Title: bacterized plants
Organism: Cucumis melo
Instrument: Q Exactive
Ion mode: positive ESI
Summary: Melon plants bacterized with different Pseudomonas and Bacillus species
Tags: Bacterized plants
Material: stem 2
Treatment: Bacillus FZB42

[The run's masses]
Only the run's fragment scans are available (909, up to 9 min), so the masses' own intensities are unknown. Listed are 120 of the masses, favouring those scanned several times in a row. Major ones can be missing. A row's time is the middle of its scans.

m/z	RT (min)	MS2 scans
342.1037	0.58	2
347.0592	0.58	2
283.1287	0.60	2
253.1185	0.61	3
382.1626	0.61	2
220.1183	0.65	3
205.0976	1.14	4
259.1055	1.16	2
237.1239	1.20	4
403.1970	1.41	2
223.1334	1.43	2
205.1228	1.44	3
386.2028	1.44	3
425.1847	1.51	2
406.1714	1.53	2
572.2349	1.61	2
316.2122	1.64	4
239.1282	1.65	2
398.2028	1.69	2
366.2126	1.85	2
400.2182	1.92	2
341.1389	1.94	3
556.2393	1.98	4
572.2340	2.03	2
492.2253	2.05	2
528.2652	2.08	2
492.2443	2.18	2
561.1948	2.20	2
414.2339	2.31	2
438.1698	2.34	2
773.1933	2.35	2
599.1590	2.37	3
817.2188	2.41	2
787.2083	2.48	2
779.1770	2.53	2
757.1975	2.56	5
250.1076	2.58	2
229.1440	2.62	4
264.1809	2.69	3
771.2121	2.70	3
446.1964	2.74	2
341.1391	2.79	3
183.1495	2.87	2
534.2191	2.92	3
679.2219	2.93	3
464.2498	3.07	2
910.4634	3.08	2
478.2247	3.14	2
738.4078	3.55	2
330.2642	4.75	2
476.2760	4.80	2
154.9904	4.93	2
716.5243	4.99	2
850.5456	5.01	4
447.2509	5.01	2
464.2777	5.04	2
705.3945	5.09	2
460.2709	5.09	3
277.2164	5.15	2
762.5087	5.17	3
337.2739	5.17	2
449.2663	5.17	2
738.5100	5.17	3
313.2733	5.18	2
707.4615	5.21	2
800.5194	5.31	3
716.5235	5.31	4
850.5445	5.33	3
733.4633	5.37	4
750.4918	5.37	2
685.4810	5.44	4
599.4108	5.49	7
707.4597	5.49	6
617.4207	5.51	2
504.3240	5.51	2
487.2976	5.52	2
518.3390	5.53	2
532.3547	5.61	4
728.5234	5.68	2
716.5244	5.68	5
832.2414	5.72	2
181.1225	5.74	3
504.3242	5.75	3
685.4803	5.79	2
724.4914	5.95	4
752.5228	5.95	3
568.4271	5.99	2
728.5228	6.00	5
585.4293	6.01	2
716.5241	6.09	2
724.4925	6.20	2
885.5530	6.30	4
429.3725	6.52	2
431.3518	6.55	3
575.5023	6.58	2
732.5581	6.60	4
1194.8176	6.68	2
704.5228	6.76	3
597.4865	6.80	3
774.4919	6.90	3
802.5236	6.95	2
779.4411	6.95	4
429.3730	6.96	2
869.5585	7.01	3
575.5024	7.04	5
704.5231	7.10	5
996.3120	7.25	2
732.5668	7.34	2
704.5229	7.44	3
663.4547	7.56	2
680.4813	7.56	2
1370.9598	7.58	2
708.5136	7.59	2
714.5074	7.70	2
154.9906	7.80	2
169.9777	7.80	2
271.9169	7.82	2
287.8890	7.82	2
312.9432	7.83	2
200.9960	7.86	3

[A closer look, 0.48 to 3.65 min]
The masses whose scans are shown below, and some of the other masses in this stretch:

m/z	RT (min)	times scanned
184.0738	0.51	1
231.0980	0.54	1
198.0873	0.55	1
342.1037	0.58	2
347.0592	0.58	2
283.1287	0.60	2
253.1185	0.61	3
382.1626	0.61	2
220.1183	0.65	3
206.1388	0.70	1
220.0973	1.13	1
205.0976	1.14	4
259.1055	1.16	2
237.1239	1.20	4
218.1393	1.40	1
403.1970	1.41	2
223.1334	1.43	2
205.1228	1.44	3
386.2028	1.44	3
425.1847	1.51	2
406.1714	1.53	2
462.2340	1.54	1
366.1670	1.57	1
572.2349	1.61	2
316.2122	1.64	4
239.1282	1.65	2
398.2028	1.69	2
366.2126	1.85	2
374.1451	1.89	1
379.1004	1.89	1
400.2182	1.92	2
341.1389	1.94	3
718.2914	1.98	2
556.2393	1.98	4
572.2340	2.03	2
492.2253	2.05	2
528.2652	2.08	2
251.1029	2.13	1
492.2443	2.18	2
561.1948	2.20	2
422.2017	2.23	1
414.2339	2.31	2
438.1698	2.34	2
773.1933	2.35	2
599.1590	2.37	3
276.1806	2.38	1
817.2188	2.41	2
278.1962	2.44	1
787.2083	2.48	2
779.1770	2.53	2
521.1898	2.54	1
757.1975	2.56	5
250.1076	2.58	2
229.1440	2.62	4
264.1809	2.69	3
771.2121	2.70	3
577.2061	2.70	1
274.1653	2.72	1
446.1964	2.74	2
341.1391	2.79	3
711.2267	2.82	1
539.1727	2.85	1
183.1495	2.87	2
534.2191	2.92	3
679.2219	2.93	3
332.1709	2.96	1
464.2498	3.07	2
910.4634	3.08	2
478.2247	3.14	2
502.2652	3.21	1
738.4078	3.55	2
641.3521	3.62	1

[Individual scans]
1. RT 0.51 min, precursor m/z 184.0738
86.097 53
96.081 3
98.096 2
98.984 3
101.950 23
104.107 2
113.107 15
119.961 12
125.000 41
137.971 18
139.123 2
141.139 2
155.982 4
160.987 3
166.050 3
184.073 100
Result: Best structure, with high confidence: Phosphocholine, C[N+](C)(C)CCOP(=O)([O-])O (C5H15NO4P, [M]+).
Ranked candidates for C5H14NO4P [M]+: Phosphocholine, C[N+](C)(C)CCOP(=O)([O-])O: 0.95; none of these: 0.05
Annotated peaks: 86.097: C5H12N+; 98.984: H4O4P+; 125.000: C2H6O4P+; 184.073: C5H15NO4P+ precursor

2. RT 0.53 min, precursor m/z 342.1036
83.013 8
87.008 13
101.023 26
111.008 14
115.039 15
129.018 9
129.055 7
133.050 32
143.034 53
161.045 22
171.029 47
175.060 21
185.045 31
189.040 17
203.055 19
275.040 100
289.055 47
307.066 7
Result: C11H20NO11+; most likely C11H16O11 as [M+NH4]+. No structure assigned.
Annotated peaks: 83.013: C4H3O2+; 87.008: C3H3O3+; 101.023: C4H5O3+; 111.008: C5H3O3+; 115.039: C5H7O3+; 129.018: C5H5O4+; 129.055: C6H9O3+; 133.050: C5H9O4+; 143.034: C6H7O4+; 161.045: C6H9O5+; 171.029: C7H7O5+; 175.060: C7H11O5+; 185.045: C8H9O5+; 189.040: C7H9O6+; 203.055: C8H11O6+; 275.040: C10H11O9+; 289.055: C11H13O9+; 307.066: C11H15O10+

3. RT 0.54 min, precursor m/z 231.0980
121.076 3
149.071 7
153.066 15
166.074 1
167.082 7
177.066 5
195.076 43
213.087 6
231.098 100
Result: C9H15N2O5+; most likely C9H14N2O5 as [M+H]+. No structure assigned.
Ranked candidates for C9H14N2O5 [M+H]+: CC(=O)c1ncc(C(O)C(O)C(O)CO)[nH]1: 0.42; OCc1cn2c(n1)C(O)C(O)C(O)C2CO: 0.09; none of these: 0.49
Annotated peaks: 121.076: C7H9N2+; 149.071: C8H9N2O+; 153.066: C7H9N2O2+; 167.082: C8H11N2O2+; 177.066: C9H9N2O2+; 195.076: C9H11N2O3+; 213.087: C9H13N2O4+; 231.098: C9H15N2O5+ precursor

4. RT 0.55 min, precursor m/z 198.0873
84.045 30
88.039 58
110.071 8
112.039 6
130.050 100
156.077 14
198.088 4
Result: C8H12N3O3+; most likely C8H11N3O3 as [M+H]+. No structure assigned. Likely class: Carboxylic acids and derivatives.
Ranked candidates for C8H11N3O3 [M+H]+: 2-acetamido-3-pyrazol-1-ylpropanoic acid, CC(=O)NC(Cn1cccn1)C(=O)O (in silico): 0.11; none of these: 0.89
Annotated peaks: 84.045: C4H6NO+; 88.039: C3H6NO2+; 110.071: C5H8N3+; 112.039: C5H6NO2+; 130.050: C5H8NO3+; 156.077: C6H10N3O2+; 198.088: C8H12N3O3+ precursor

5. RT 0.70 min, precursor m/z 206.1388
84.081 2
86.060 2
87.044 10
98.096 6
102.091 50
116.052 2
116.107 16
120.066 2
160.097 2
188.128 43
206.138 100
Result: C9H20NO4+; most likely C9H19NO4 as [M+H]+. No structure assigned.
Annotated peaks: 84.081: C5H10N+; 87.044: C4H7O2+; 98.096: C6H12N+; 102.091: C5H12NO+; 116.107: C6H14NO+; 188.128: C9H18NO3+; 206.138: C9H20NO4+ precursor

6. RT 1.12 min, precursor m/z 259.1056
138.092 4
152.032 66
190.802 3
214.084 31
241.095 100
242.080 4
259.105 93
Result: C12H16N2NaO3+; most likely C12H16N2O3 as [M+Na]+. No structure assigned. Likely class: Carboxylic acids and derivatives.
Ranked candidates for C12H16N2O3 [M+Na]+: 2-amino-5-(benzylamino)-5-oxopentanoic acid, NC(CCC(=O)NCc1ccccc1)C(=O)O (in silico): 0.13; 2-amino-5-(4-methylanilino)-5-oxopentanoic acid, Cc1ccc(NC(=O)CCC(N)C(=O)O)cc1: 0.12; none of these: 0.75
Annotated peaks: 152.032: C5H7NNaO3+; 214.084: C11H13NNaO2+; 241.095: C12H14N2NaO2+; 259.105: C12H16N2NaO3+ precursor

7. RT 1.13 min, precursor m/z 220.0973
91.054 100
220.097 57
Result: Ion formula C12H14NO3+; adduct and structure open.
Annotated peaks: 91.054: C7H7+; 220.097: C12H14NO3+ precursor

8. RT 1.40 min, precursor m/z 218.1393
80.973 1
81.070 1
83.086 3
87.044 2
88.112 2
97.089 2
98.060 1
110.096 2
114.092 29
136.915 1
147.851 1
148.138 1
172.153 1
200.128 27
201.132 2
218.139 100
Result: Ion formula C10H20NO4+; adduct and structure open.
Annotated peaks: 81.070: C6H9+; 83.086: C6H11+; 87.044: C4H7O2+; 88.112: C5H14N+; 98.060: C5H8NO+; 110.096: C7H12N+; 114.092: C6H12NO+; 200.128: C10H18NO3+; 218.139: C10H20NO4+ precursor

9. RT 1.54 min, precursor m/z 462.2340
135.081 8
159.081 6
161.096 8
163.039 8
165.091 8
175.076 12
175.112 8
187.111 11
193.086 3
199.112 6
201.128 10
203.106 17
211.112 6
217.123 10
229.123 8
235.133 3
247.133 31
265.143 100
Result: C21H36NO10+; most likely C21H32O10 as [M+NH4]+. No structure assigned.
Ranked candidates for C21H32O10 [M+NH4]+: dihydrophaseic acid 4-O-glucoside, CC(C=CC1(O)C2(C)COC1(C)CC(OC1OC(CO)C(O)C(O)C1O)C2)=CC(=O)O: 0.27; CC1C2(OC3OC(CO)C(O)C(O)C3O)CC34CC(=O)OC3(CC(O)C4C)C1(C)CO2: 0.05; none of these: 0.68
Annotated peaks: 135.081: C9H11O+; 159.081: C11H11O+; 161.096: C11H13O+; 163.039: C9H7O3+; 165.091: C10H13O2+; 175.076: C11H11O2+; 175.112: C12H15O+; 187.111: C13H15O+; 199.112: C14H15O+; 201.128: C14H17O+; 203.106: C13H15O2+; 211.112: C15H15O+; 217.123: C14H17O2+; 229.123: C15H17O2+; 247.133: C15H19O3+; 265.143: C15H21O4+

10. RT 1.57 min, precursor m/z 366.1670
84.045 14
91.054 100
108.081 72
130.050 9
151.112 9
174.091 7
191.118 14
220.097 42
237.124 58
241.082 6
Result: C17H24N3O6+; most likely C17H23N3O6 as [M+H]+. No structure assigned. Likely class: Carboxylic acids and derivatives.
Ranked candidates for C17H23N3O6 [M+H]+: NC(CCC(=O)NC(CCC(=O)NCc1ccccc1)C(=O)O)C(=O)O (in silico): 0.23; none of these: 0.77
Annotated peaks: 84.045: C4H6NO+; 91.054: C7H7+; 108.081: C7H10N+; 130.050: C5H8NO3+; 151.112: C10H15O+; 174.091: C11H12NO+; 191.118: C11H15N2O+; 220.097: C12H14NO3+; 237.124: C12H17N2O3+; 241.082: C10H13N2O5+

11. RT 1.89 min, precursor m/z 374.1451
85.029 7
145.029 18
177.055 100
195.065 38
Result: [M+NH4]+ of C16H20O9; a weak lead is COc1cc(C=CC(=O)O)ccc1OC1OC(CO)C(O)C(O)C1O or something close to it. Likely class: Organooxygen compounds.
Annotated peaks: 85.029: C4H5O2+; 145.029: C9H5O2+; 177.055: C10H9O3+; 195.065: C10H11O4+

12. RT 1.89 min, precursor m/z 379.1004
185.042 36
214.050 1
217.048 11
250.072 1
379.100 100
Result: Appears at about the same time as scan 11, and together they fit one molecule, C16H20O9, as [M+NH4]+ there and [M+Na]+ here. The ion is then C16H20NaO9+.
Ranked candidates for C16H20O9 [M+Na]+: Feruloyl Hexoside, COc1cc(C=CC(=O)OC2OC(CO)C(O)C(O)C2O)ccc1O: 0.12; COc1cc(C=CC(=O)O)ccc1OC1OC(CO)C(O)C(O)C1O: 0.10; COc1ccc(C=CC(=O)O)cc1OC1OC(CO)C(O)C(O)C1O: 0.04; COc1ccc(C=CC(=O)OC2OC(CO)C(O)C(O)C2O)cc1O: 0.03; none of these: 0.71
Annotated peaks: 185.042: C6H10NaO5+; 217.048: C10H10NaO4+; 379.100: C16H20NaO9+ precursor

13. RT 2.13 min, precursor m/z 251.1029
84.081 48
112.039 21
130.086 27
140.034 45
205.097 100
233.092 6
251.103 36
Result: Ion formula C12H15N2O4+; adduct and structure open. Likely class: Carboxylic acids and derivatives.
Annotated peaks: 84.081: C5H10N+; 112.039: C5H6NO2+; 130.086: C6H12NO2+; 140.034: C6H6NO3+; 205.097: C11H13N2O2+; 233.092: C12H13N2O3+; 251.103: C12H15N2O4+ precursor

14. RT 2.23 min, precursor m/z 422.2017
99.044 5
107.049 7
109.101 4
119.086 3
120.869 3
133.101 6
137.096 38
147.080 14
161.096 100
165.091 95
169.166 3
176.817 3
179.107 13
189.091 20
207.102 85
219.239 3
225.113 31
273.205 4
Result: C18H32NO10+; most likely C18H28O10 as [M+NH4]+. No structure assigned.
Ranked candidates for C18H28O10 [M+NH4]+: CC(=CC=CCC(C)C(O)CC(=O)O)C(=O)OC1OC(CO)C(O)C(O)C1O: 0.06; CC(=CC=CCC(C)C(CC(=O)O)OC1OC(CO)C(O)C(O)C1O)C(=O)O: 0.04; none of these: 0.90
Annotated peaks: 99.044: C5H7O2+; 107.049: C7H7O+; 133.101: C10H13+; 137.096: C9H13O+; 147.080: C10H11O+; 161.096: C11H13O+; 165.091: C10H13O2+; 179.107: C11H15O2+; 189.091: C12H13O2+; 207.102: C12H15O3+; 225.113: C12H17O4+

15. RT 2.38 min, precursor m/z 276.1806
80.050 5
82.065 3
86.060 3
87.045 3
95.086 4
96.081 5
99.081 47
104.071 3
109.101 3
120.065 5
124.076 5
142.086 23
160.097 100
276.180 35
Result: Ion formula C13H26NO5+; adduct and structure open.
Annotated peaks: 80.050: C5H6N+; 95.086: C7H11+; 96.081: C6H10N+; 99.081: C6H11O+; 120.065: C4H10NO3+; 124.076: C7H10NO+; 142.086: C7H12NO2+; 160.097: C7H14NO3+; 276.180: C13H26NO5+ precursor

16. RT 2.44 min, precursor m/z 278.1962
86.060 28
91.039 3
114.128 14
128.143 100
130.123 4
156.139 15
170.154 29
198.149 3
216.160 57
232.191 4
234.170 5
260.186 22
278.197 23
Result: C13H28NO5+; most likely C13H27NO5 as [M+H]+. No structure assigned.
Annotated peaks: 86.060: C4H8NO+; 114.128: C7H16N+; 128.143: C8H18N+; 130.123: C7H16NO+; 156.139: C9H18NO+; 170.154: C10H20NO+; 216.160: C11H22NO3+; 234.170: C11H24NO4+; 260.186: C13H26NO4+; 278.197: C13H28NO5+ precursor

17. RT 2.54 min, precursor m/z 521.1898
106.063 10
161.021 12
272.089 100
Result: Ion formula C26H30N2NaO8+; adduct and structure open.
Annotated peaks: 106.063: C5H9NNa+; 161.021: C7H6NaO3+; 272.089: C13H15NNaO4+

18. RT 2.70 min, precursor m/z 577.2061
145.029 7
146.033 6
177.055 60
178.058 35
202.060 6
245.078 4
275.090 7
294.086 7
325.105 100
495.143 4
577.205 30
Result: C30H34NaO10+; most likely C30H34O10 as [M+Na]+. No structure assigned.
Ranked candidates for C30H34O10 [M+Na]+: COC1=CC2(C=CC1=O)C(CO)C(c1ccc(O)c(OC)c1)OC2C(CO)Oc1ccc(C=CCO)cc1OC: 0.11; none of these: 0.89
Annotated peaks: 145.029: C9H5O2+; 177.055: C10H9O3+; 245.078: C12H14NaO4+; 275.090: C13H16NaO5+; 325.105: C17H18NaO5+; 577.205: C30H34NaO10+ precursor

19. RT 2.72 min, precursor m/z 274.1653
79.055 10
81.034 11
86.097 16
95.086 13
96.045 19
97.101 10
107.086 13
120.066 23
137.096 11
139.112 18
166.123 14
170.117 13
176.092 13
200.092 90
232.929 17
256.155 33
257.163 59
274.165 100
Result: C13H24NO5+; most likely C13H23NO5 as [M+H]+. No structure assigned.
Annotated peaks: 79.055: C6H7+; 81.034: C5H5O+; 86.097: C5H12N+; 95.086: C7H11+; 96.045: C5H6NO+; 97.101: C7H13+; 107.086: C8H11+; 120.066: C4H10NO3+; 137.096: C9H13O+; 139.112: C9H15O+; 166.123: C10H16NO+; 170.117: C9H16NO2+; 176.092: C7H14NO4+; 200.092: C9H14NO4+; 256.155: C13H22NO4+; 274.165: C13H24NO5+ precursor

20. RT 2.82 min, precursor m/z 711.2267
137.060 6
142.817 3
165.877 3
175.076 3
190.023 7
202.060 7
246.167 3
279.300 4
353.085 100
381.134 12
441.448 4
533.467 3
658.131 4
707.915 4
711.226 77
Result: C34H40NaO15+; most likely C34H40O15 as [M+Na]+. No structure assigned. This ion alone may not settle the call.
Annotated peaks: 137.060: C8H9O2+; 353.085: C14H18NaO9+; 381.134: C22H21O6+; 711.226: C34H40NaO15+ precursor

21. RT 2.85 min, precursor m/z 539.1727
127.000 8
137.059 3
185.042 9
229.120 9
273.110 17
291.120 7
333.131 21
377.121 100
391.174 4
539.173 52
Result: C23H32NaO13+; most likely C23H32O13 as [M+Na]+. No structure assigned.
Annotated peaks: 127.000: C3H4NaO4+; 185.042: C6H10NaO5+; 229.120: C13H18NaO2+; 273.110: C14H18NaO4+; 291.120: C14H20NaO5+; 333.131: C16H22NaO6+; 377.121: C17H22NaO8+; 539.173: C23H32NaO13+ precursor

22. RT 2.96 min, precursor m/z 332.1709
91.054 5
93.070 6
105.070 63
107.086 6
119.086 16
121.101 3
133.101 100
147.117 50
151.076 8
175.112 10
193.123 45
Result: Precursor ion composition C15H26NO7+; no structure assigned.
Annotated peaks: 91.054: C7H7+; 93.070: C7H9+; 105.070: C8H9+; 107.086: C8H11+; 119.086: C9H11+; 133.101: C10H13+; 147.117: C11H15+; 151.076: C9H11O2+; 175.112: C12H15O+; 193.123: C12H17O2+

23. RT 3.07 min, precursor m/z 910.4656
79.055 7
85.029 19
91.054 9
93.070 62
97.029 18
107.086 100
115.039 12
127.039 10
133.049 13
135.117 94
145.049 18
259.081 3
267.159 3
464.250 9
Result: CC1(C)C2CC=C(COC3OC(COC4OCC(O)(CO)C4O)C(O)C(O)C3O)C1C2 or a close isomer (C21H34O10, [2M+NH4]+). Likely class: Prenol lipids. This ion alone may not settle the call.
Annotated peaks: 79.055: C6H7+; 85.029: C4H5O2+; 91.054: C7H7+; 93.070: C7H9+; 97.029: C5H5O2+; 107.086: C8H11+; 115.039: C5H7O3+; 127.039: C6H7O3+; 133.049: C5H9O4+; 135.117: C10H15+; 145.049: C6H9O4+; 464.250: C21H38NO10+

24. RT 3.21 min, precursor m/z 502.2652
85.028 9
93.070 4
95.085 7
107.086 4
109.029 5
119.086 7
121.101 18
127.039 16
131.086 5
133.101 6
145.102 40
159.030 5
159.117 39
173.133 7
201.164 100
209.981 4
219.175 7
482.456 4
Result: C24H40NO10+; most likely C24H36O10 as [M+NH4]+. No structure assigned.
Annotated peaks: 85.028: C4H5O2+; 93.070: C7H9+; 95.085: C7H11+; 107.086: C8H11+; 109.029: C6H5O2+; 119.086: C9H11+; 121.101: C9H13+; 127.039: C6H7O3+; 131.086: C10H11+; 133.101: C10H13+; 145.102: C11H13+; 159.030: C6H7O5+; 159.117: C12H15+; 173.133: C13H17+; 201.164: C15H21+; 219.175: C15H23O+

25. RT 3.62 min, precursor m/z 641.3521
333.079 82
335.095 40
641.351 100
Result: C31H54NaO12+; most likely C31H54O12 as [M+Na]+. No structure assigned. Likely class: Prenol lipids.
Annotated peaks: 333.079: C11H18NaO10+; 335.095: C11H20NaO10+; 641.351: C31H54NaO12+ precursor

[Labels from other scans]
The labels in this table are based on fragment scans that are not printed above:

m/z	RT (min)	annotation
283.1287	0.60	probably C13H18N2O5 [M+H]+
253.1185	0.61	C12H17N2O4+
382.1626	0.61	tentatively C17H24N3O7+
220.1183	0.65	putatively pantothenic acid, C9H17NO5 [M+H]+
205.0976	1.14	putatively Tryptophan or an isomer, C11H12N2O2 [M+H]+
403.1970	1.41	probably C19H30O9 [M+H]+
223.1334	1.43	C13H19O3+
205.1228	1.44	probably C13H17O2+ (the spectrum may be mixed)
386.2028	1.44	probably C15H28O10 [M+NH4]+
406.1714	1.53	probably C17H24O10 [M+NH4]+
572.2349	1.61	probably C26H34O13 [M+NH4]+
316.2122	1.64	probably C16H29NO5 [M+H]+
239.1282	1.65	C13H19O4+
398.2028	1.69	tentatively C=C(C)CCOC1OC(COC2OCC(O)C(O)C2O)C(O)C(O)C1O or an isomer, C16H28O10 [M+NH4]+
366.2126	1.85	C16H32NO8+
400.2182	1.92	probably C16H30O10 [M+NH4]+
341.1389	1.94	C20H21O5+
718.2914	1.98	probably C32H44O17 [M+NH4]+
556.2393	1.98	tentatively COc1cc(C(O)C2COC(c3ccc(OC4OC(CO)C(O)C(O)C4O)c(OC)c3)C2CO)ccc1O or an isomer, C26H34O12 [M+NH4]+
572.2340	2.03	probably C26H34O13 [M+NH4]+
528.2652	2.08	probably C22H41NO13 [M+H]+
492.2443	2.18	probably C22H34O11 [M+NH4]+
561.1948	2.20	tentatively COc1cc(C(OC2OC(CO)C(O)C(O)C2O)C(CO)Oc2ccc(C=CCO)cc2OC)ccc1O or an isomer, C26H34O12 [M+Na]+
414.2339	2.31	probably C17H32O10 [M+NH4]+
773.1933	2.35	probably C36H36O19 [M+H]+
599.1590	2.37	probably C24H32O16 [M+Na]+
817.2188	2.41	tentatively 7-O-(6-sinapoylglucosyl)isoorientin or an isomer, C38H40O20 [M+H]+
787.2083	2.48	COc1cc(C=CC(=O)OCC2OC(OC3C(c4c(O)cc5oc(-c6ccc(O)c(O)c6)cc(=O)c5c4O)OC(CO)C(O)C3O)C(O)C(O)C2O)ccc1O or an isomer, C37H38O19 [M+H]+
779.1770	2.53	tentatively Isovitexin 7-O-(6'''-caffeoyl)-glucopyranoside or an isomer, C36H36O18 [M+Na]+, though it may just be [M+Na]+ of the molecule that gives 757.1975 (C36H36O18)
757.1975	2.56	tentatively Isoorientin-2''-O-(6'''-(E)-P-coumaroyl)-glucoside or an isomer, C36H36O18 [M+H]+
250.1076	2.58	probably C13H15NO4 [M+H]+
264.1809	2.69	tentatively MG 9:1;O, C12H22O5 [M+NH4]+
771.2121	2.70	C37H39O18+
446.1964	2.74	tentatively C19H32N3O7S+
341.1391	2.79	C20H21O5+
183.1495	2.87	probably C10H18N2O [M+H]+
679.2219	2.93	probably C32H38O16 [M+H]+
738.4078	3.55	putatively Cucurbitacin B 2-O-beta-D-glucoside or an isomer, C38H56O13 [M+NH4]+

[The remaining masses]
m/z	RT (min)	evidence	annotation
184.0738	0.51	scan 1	Phosphocholine, C5H15NO4P [M]+
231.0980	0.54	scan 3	probably C9H14N2O5 [M+H]+
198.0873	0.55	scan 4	probably C8H11N3O3 [M+H]+
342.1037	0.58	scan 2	probably C11H16O11 [M+NH4]+
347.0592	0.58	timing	probably [M+Na]+ of the molecule that gives 342.1037 (C11H16O11)
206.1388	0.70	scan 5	probably C9H19NO4 [M+H]+
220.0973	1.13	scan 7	C12H14NO3+
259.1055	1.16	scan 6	probably C12H16N2O3 [M+Na]+
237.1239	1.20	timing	probably [M+H]+ of the molecule that gives 259.1055 (C12H16N2O3)
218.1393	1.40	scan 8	C10H20NO4+
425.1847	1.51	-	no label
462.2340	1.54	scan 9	probably C21H32O10 [M+NH4]+
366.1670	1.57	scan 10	probably C17H23N3O6 [M+H]+
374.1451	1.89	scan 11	tentatively COc1cc(C=CC(=O)O)ccc1OC1OC(CO)C(O)C(O)C1O or an isomer, C16H20O9 [M+NH4]+
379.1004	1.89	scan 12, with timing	probably [M+Na]+ of the molecule that gives 374.1451 (tentatively COc1cc(C=CC(=O)O)ccc1OC1OC(CO)C(O)C(O)C1O or an isomer)
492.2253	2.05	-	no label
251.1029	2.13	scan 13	C12H15N2O4+
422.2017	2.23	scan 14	probably C18H28O10 [M+NH4]+
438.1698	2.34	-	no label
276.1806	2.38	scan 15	C13H26NO5+
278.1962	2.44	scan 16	probably C13H27NO5 [M+H]+
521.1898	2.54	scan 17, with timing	probably [2M+Na]+ of the molecule that gives 250.1076 (C13H15NO4)
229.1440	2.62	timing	probably [M+H-H2O]+ of the molecule that gives 264.1809 (tentatively MG 9:1;O)
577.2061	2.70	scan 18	probably C30H34O10 [M+Na]+
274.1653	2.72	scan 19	probably C13H23NO5 [M+H]+
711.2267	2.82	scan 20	probably C34H40O15 [M+Na]+
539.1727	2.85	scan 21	probably C23H32O13 [M+Na]+
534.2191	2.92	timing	probably [M+NH4]+ of the molecule that gives 539.1727 (C23H32O13)
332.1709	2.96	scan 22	C15H26NO7+
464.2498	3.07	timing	probably [M+NH4]+ of the molecule that gives 910.4634 (C21H34O10)
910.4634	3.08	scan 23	likely CC1(C)C2CC=C(COC3OC(COC4OCC(O)(CO)C4O)C(O)C(O)C3O)C1C2 or an isomer, C21H34O10 [2M+NH4]+
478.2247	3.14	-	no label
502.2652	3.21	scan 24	probably C24H36O10 [M+NH4]+
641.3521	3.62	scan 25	probably C31H54O12 [M+Na]+

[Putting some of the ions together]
- At 0.58 min, 2 masses probably come from one molecule, C11H16O11: 342.1037 [M+NH4]+ and 347.0592 [M+Na]+.
- At 1.16 min, 2 masses probably come from one molecule, C12H16N2O3: 259.1055 [M+Na]+ and 237.1239 [M+H]+.
- At 1.89 min, 2 masses probably come from one molecule, tentatively COc1cc(C=CC(=O)O)ccc1OC1OC(CO)C(O)C(O)C1O or an isomer (C16H20O9): 374.1451 [M+NH4]+ and 379.1004 [M+Na]+.
- At 2.58 min, 2 masses probably come from one molecule, C13H15NO4: 250.1076 [M+H]+ and 521.1898 [2M+Na]+.
- At 2.69 min, 2 masses probably come from one molecule, tentatively MG 9:1;O (C12H22O5): 264.1809 [M+NH4]+ and 229.1440 [M+H-H2O]+.
- At 2.85 min, 2 masses probably come from one molecule, C23H32O13: 539.1727 [M+Na]+ and 534.2191 [M+NH4]+.
- At 3.08 min, 2 masses probably come from one molecule, likely CC1(C)C2CC=C(COC3OC(COC4OCC(O)(CO)C4O)C(O)C(O)C3O)C1C2 or an isomer (C21H34O10): 910.4634 [2M+NH4]+ and 464.2498 [M+NH4]+.